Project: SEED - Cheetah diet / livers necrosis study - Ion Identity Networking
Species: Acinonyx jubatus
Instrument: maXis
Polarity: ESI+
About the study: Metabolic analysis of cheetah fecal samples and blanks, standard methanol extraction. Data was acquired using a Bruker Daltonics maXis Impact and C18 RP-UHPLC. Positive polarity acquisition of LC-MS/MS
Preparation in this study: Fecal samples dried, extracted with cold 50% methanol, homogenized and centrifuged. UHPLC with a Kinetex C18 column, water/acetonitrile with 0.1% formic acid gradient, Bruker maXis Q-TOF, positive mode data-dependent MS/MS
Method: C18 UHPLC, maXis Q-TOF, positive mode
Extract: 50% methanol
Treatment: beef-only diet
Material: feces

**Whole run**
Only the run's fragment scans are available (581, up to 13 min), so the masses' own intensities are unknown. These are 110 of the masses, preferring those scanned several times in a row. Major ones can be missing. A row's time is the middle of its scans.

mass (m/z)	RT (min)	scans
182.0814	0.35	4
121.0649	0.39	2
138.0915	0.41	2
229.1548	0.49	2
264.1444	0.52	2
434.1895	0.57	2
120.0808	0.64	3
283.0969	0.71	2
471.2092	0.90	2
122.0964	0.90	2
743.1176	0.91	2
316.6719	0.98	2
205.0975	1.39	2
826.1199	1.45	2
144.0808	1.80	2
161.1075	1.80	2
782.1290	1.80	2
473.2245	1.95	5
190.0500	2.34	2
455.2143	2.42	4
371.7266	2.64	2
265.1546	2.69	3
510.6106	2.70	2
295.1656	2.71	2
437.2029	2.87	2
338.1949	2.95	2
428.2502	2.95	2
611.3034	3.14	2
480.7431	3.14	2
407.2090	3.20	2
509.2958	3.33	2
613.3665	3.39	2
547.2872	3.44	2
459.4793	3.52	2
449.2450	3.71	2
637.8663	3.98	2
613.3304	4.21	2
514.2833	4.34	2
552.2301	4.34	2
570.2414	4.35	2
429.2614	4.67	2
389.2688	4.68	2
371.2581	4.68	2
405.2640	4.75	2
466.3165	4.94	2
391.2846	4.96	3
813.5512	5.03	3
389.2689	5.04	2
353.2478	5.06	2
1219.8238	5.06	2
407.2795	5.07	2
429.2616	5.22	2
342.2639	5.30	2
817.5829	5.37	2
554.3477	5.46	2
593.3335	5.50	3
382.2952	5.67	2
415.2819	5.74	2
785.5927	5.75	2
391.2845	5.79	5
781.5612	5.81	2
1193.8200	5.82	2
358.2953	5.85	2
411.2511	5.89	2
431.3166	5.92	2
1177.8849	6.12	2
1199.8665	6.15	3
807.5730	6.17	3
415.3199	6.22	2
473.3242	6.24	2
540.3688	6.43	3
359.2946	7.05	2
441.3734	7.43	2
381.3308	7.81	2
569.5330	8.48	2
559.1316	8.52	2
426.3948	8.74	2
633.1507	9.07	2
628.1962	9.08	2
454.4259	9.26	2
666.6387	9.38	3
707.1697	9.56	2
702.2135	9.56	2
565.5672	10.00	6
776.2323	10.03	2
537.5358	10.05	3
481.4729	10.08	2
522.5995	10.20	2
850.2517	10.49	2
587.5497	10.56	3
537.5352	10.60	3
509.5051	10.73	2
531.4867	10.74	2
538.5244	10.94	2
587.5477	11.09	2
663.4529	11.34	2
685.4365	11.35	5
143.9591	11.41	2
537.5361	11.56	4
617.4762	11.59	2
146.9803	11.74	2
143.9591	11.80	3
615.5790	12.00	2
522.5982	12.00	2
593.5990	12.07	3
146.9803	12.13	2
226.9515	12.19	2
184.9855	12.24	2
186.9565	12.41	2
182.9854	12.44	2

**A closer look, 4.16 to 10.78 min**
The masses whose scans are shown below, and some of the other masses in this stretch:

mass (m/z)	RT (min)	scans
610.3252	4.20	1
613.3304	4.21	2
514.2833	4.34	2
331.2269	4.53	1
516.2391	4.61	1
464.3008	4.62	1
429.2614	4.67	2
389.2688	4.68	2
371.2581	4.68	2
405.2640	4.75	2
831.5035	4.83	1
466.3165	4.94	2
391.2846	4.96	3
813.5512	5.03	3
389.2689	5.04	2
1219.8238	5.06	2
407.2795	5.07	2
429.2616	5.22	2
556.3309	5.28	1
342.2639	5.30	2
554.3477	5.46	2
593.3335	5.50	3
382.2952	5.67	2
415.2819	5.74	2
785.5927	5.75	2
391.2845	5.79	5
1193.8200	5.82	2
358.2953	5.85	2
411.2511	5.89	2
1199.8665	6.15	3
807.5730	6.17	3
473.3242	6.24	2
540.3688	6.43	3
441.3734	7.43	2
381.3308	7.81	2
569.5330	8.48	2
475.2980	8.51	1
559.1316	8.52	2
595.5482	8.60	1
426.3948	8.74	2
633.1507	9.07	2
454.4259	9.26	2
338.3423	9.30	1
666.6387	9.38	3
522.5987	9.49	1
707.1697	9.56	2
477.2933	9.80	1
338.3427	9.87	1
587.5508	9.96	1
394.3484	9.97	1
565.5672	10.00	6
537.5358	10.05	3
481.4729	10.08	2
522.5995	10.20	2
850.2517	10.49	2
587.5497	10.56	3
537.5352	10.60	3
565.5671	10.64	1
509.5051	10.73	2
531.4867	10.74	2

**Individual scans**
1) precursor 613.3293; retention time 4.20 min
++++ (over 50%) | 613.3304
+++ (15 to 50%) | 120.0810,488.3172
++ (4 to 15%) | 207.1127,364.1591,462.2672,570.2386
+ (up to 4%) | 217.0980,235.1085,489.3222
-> Fragments with one fitting formula: 120.0810 C8H10N+. Commonly read as 120.0810 (phenylalanine immonium), though other structures fit. No confident formula. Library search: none.

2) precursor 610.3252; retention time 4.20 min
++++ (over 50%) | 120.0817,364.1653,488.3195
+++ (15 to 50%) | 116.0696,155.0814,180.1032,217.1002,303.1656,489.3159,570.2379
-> The ion is C32H44N5O7+. This scan alone may not settle the call.

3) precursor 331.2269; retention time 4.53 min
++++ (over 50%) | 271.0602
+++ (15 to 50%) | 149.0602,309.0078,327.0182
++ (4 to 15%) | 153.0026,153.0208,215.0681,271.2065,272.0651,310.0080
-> The ion is C21H31O3+. This scan alone may not settle the call. Much of the strong signal is not assigned to this ion.

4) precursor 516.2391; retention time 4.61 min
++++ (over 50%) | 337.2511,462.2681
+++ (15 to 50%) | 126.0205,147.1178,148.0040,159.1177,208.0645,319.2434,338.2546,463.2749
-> The ion is C26H39NNaO6S+. Another ion of the same compound would help confirm this.

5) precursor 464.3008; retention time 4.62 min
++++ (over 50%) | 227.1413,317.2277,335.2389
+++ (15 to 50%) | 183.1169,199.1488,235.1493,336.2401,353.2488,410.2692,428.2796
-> Ion C26H42NO6+, likely [M+H]+ of C26H41NO6; structure open.

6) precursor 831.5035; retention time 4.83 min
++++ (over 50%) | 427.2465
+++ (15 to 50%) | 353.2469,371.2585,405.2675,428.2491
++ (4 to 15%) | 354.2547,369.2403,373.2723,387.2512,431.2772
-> [2M+Na]+ of C24H36O5; probably 3a-7,12-diketo-cholanic-acid, CC(CCC(=O)O)C1CCC2C3C(=O)CC4CC(O)CCC4(C)C3CC(=O)C12C or a near isomer. (p = 0.76). Likely class: Steroids and steroid derivatives. Another ion of the same compound would help confirm this.
Peaks: m/z 353.2469 C24H33O2+; m/z 354.2547 C24H34O2+•; m/z 369.2403 C22H34NaO3+; m/z 371.2585 C24H35O3+; m/z 373.2723 C22H38NaO3+; m/z 387.2512 C22H36NaO4+; m/z 431.2772 C24H40NaO5+

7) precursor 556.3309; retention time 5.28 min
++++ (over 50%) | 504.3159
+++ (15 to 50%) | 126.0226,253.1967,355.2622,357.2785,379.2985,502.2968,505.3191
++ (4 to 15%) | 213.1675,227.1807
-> The ion is C29H50NO7S+. (p = 0.95). Likely class: Steroids and steroid derivatives.
Peaks: m/z 126.0226 C2H8NO3S+; m/z 213.1675 C13H25S+; m/z 355.2622 C24H35O2+; m/z 357.2785 C24H37O2+ loss of C5H13NO5S; m/z 379.2985 C27H39O+

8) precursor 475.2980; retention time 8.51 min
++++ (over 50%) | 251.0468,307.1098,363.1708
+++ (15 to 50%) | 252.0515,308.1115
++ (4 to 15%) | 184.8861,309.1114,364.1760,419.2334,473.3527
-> Ion C28H44O4P+, likely [M+H]+ of C28H43O4P; structure open. (p = 0.90). Likely class: Organic phosphoric acids and derivatives.
Peaks: m/z 251.0468 C12H12O4P+; m/z 307.1098 C16H20O4P+ loss of C12H24; m/z 363.1708 C20H28O4P+ loss of C8H16; m/z 419.2334 C24H36O4P+ loss of C4H8

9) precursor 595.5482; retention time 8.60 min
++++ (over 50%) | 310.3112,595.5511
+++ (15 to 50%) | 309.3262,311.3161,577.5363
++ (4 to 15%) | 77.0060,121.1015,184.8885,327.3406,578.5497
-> Precursor loses H2O to 577.5363. Fragments with one fitting formula: 121.1015 C9H13+. No confident formula. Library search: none.

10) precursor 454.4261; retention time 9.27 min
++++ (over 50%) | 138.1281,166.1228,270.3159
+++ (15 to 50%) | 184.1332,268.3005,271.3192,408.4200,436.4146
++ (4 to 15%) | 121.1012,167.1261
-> [M+H]+ of C28H55NO3; a weak lead is 10-(octadecylamino)-10-oxodecanoic acid, CCCCCCCCCCCCCCCCCCNC(=O)CCCCCCCCC(=O)O or something close to it. (p = 0.69).
Peaks: m/z 121.1012 C9H13+; m/z 138.1281 C9H16N+; m/z 166.1228 C10H16NO+; m/z 184.1332 C10H18NO2+; m/z 268.3005 C18H38N+ loss of C10H18O3; m/z 270.3159 C18H40N+ loss of C10H16O3; m/z 408.4200 C27H54NO+ loss of CH2O2; m/z 436.4146 C28H54NO2+ loss of H2O

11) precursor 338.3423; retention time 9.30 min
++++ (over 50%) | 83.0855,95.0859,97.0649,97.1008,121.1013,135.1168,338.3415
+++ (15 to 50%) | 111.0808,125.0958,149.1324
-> Ion C22H44NO+, likely [M+H]+ of C22H43NO; structure open. (p = 0.96).
Peaks: m/z 83.0855 C6H11+; m/z 95.0859 C7H11+; m/z 97.0649 C6H9O+; m/z 97.1008 C7H13+; m/z 111.0808 C7H11O+; m/z 121.1013 C9H13+; m/z 125.0958 C8H13O+; m/z 135.1168 C10H15+; m/z 149.1324 C11H17+; m/z 338.3415 C22H44NO+ (precursor)

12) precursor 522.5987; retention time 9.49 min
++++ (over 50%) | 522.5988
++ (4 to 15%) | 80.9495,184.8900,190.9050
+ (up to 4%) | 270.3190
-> Ion formula probably C36H76N+. This scan alone may not settle the call.

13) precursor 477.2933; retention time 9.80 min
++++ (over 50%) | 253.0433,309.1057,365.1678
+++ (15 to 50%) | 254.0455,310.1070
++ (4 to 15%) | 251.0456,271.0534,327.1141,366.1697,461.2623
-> Ranked ion formulas (unconfirmed): C24H42N2NaO6+, score 0.22. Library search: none.

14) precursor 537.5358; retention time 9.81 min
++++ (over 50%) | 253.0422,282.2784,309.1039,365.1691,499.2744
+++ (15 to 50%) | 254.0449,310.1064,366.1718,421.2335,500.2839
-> The ion is C34H69N2O2+. Much of the strong signal is not assigned to this ion.

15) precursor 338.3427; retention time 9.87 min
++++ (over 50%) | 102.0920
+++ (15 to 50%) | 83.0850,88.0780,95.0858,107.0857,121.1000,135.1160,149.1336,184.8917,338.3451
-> Ion formula probably C22H44NO+. (p = 0.59).
Peaks: m/z 83.0850 C6H11+; m/z 95.0858 C7H11+; m/z 102.0920 C5H12NO+; m/z 107.0857 C8H11+; m/z 135.1160 C10H15+; m/z 338.3451 C22H44NO+ (precursor)

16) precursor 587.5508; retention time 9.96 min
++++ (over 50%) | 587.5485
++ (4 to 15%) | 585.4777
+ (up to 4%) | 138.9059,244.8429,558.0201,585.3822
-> The ion is C36H72N2NaO2+. Another ion of the same compound would help confirm this.

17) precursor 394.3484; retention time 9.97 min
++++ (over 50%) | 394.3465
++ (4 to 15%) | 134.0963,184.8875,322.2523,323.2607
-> Tentatively DODPA, CC(C)(C)CC(C)(C)c1ccc(Nc2ccc(C(C)(C)CC(C)(C)C)cc2)cc1 (C28H43N, [M+H]+). (p = 0.55). Likely class: Benzene and substituted derivatives.
Structure candidates for C28H43N [M+H]+, most likely first: DODPA, CC(C)(C)CC(C)(C)c1ccc(Nc2ccc(C(C)(C)CC(C)(C)C)cc2)cc1: 55%; CCCCCC(C)(C)c1ccc(Nc2ccc(C(C)(C)CCCCC)cc2)cc1: 7%; CCC(C)(C)C(C)(C)c1ccc(Nc2ccc(C(C)(C)C(C)(C)CC)cc2)cc1: 3%; none of these: 35%
Peaks: m/z 134.0963 C9H12N+; m/z 322.2523 C23H32N+ loss of C5H12; m/z 323.2607 C23H33N+•; m/z 394.3465 C28H44N+ (precursor)

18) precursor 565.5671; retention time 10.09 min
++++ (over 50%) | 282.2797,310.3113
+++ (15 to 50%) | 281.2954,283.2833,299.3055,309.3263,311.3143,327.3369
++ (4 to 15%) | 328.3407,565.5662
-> [M+H]+ of C36H72N2O2; probably N-[2-(hexadecanoylamino)ethyl]octadecanamide, CCCCCCCCCCCCCCCCCC(=O)NCCNC(=O)CCCCCCCCCCCCCCC or a near isomer. (p = 0.73).
Peaks: m/z 281.2954 C18H37N2+; m/z 282.2797 C18H36NO+; m/z 299.3055 C18H39N2O+; m/z 309.3263 C20H41N2+; m/z 310.3113 C20H40NO+; m/z 327.3369 C20H43N2O+; m/z 565.5662 C36H73N2O2+ (precursor)

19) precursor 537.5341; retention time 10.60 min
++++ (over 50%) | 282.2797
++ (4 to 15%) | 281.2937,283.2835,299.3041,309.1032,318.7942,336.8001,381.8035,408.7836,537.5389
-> [M+H]+ of C34H68N2O2; a weak lead is N-[2-(hexadecanoylamino)ethyl]hexadecanamide, CCCCCCCCCCCCCCCC(=O)NCCNC(=O)CCCCCCCCCCCCCCC or something close to it. (p = 0.64).
Peaks: m/z 282.2797 C18H36NO+; m/z 537.5389 C34H69N2O2+ (precursor)

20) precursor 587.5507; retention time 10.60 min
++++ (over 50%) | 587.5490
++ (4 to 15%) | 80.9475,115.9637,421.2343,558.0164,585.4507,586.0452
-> The ion is C36H72N2NaO2+. Another ion of the same compound would help confirm this.

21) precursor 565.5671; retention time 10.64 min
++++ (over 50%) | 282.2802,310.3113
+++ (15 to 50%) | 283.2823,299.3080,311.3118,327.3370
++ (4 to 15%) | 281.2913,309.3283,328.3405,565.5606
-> Ion formula probably C36H73N2O2+. This spectrum alone may not be enough to confirm it. (p = 0.83).
Structure candidates for C36H72N2O2 [M+H]+, most likely first: N-[2-(hexadecanoylamino)ethyl]octadecanamide, CCCCCCCCCCCCCCCCCC(=O)NCCNC(=O)CCCCCCCCCCCCCCC: 11%; CCCCCCCCCCCCCCCC(=O)NCCN(CC)C(=O)CCCCCCCCCCCCCCC (in silico): 5%; none of these: 84%
Peaks: m/z 282.2802 C18H36NO+; m/z 310.3113 C20H40NO+; m/z 327.3370 C20H43N2O+; m/z 565.5606 C36H73N2O2+ (precursor)

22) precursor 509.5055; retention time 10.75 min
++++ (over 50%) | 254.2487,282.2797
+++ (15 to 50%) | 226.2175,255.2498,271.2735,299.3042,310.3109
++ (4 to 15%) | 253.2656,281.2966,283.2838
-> [M+H]+ of C32H64N2O2; a weak lead is N-[2-(tetradecanoylamino)ethyl]hexadecanamide, CCCCCCCCCCCCCCCC(=O)NCCNC(=O)CCCCCCCCCCCCC or something close to it. (p = 0.50).
Peaks: m/z 226.2175 C14H28NO+; m/z 254.2487 C16H32NO+; m/z 271.2735 C16H35N2O+; m/z 282.2797 C18H36NO+; m/z 310.3109 C20H40NO+ loss of C12H25NO

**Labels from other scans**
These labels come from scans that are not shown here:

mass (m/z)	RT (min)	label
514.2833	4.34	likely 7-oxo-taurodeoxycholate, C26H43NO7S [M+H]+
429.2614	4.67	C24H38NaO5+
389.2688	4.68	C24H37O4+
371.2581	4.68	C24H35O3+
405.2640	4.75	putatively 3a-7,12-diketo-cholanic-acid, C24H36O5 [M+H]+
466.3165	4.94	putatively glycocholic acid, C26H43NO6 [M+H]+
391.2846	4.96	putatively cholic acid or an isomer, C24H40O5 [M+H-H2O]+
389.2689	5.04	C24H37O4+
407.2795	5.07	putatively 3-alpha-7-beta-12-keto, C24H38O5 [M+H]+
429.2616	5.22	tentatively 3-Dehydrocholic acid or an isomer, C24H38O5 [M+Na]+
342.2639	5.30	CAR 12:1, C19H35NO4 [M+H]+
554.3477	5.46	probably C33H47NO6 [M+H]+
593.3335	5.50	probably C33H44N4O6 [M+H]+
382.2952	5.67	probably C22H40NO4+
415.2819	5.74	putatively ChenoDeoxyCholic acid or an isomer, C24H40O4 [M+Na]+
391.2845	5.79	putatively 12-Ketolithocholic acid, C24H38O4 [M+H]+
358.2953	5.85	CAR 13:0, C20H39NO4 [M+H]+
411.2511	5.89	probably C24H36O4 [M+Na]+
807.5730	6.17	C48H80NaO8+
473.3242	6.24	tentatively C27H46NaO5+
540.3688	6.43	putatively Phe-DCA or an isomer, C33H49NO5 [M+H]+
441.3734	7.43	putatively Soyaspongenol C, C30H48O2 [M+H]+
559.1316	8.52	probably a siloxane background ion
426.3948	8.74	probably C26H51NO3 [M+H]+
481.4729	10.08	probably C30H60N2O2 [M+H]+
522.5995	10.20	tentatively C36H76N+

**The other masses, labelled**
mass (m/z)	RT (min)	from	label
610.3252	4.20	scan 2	probably C32H44N5O7+
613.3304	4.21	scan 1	unknown
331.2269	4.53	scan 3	probably C21H31O3+ (the spectrum may be mixed)
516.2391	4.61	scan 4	probably C26H39NNaO6S+
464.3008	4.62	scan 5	probably C26H41NO6 [M+H]+
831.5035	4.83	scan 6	likely 3a-7,12-diketo-cholanic-acid or an isomer, C24H36O5 [2M+Na]+
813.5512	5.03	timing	probably [2M+H]+ of the molecule that gives 407.2795 (putatively 3-alpha-7-beta-12-keto)
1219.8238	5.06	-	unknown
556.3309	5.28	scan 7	C29H50NO7S+
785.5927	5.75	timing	probably [2M+H]+ of the molecule that gives 415.2819 (putatively ChenoDeoxyCholic acid or an isomer)
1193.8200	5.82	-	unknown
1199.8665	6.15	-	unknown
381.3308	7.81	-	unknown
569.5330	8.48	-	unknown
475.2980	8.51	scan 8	probably C28H43O4P [M+H]+
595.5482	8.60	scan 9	unknown
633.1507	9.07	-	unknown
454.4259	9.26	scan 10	tentatively 10-(octadecylamino)-10-oxodecanoic acid or an isomer, C28H55NO3 [M+H]+, usually a lab contaminant
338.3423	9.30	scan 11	probably C22H43NO [M+H]+
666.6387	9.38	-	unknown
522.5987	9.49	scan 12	tentatively C36H76N+
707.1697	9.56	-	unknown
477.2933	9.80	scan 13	unknown
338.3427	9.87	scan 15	tentatively C22H44NO+
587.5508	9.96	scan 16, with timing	probably [M+Na]+ of the molecule that gives 565.5672 (likely N-[2-(hexadecanoylamino)ethyl]octadecanamide or an isomer), usually a lab contaminant
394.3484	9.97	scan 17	tentatively DODPA, C28H43N [M+H]+, usually a lab contaminant
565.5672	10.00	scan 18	likely N-[2-(hexadecanoylamino)ethyl]octadecanamide or an isomer, C36H72N2O2 [M+H]+, usually a lab contaminant
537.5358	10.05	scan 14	probably C34H69N2O2+ (the spectrum may be mixed)
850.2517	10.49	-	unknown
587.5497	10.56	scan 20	probably C36H72N2NaO2+
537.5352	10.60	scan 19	tentatively N-[2-(hexadecanoylamino)ethyl]hexadecanamide or an isomer, C34H68N2O2 [M+H]+, usually a lab contaminant
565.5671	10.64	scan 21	tentatively C36H73N2O2+
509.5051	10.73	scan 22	tentatively N-[2-(tetradecanoylamino)ethyl]hexadecanamide or an isomer, C32H64N2O2 [M+H]+, usually a lab contaminant
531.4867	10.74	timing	probably [M+Na]+ of the molecule that gives 509.5051 (C32H64N2O2), usually a lab contaminant

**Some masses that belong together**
- At 5.07 min, 2 masses probably come from one molecule, putatively 3-alpha-7-beta-12-keto (C24H38O5): 407.2795 [M+H]+ and 813.5512 [2M+H]+.
- At 5.74 min, 2 masses probably come from one molecule, putatively ChenoDeoxyCholic acid or an isomer (C24H40O4): 415.2819 [M+Na]+ and 785.5927 [2M+H]+.
- At 10.00 min, 2 masses probably come from one molecule, likely N-[2-(hexadecanoylamino)ethyl]octadecanamide or an isomer (C36H72N2O2), usually a lab contaminant: 565.5672 [M+H]+ and 587.5508 [M+Na]+.
- At 10.73 min, 2 masses probably come from one molecule, tentatively N-[2-(tetradecanoylamino)ethyl]hexadecanamide or an isomer (C32H64N2O2), usually a lab contaminant: 509.5051 [M+H]+ and 531.4867 [M+Na]+.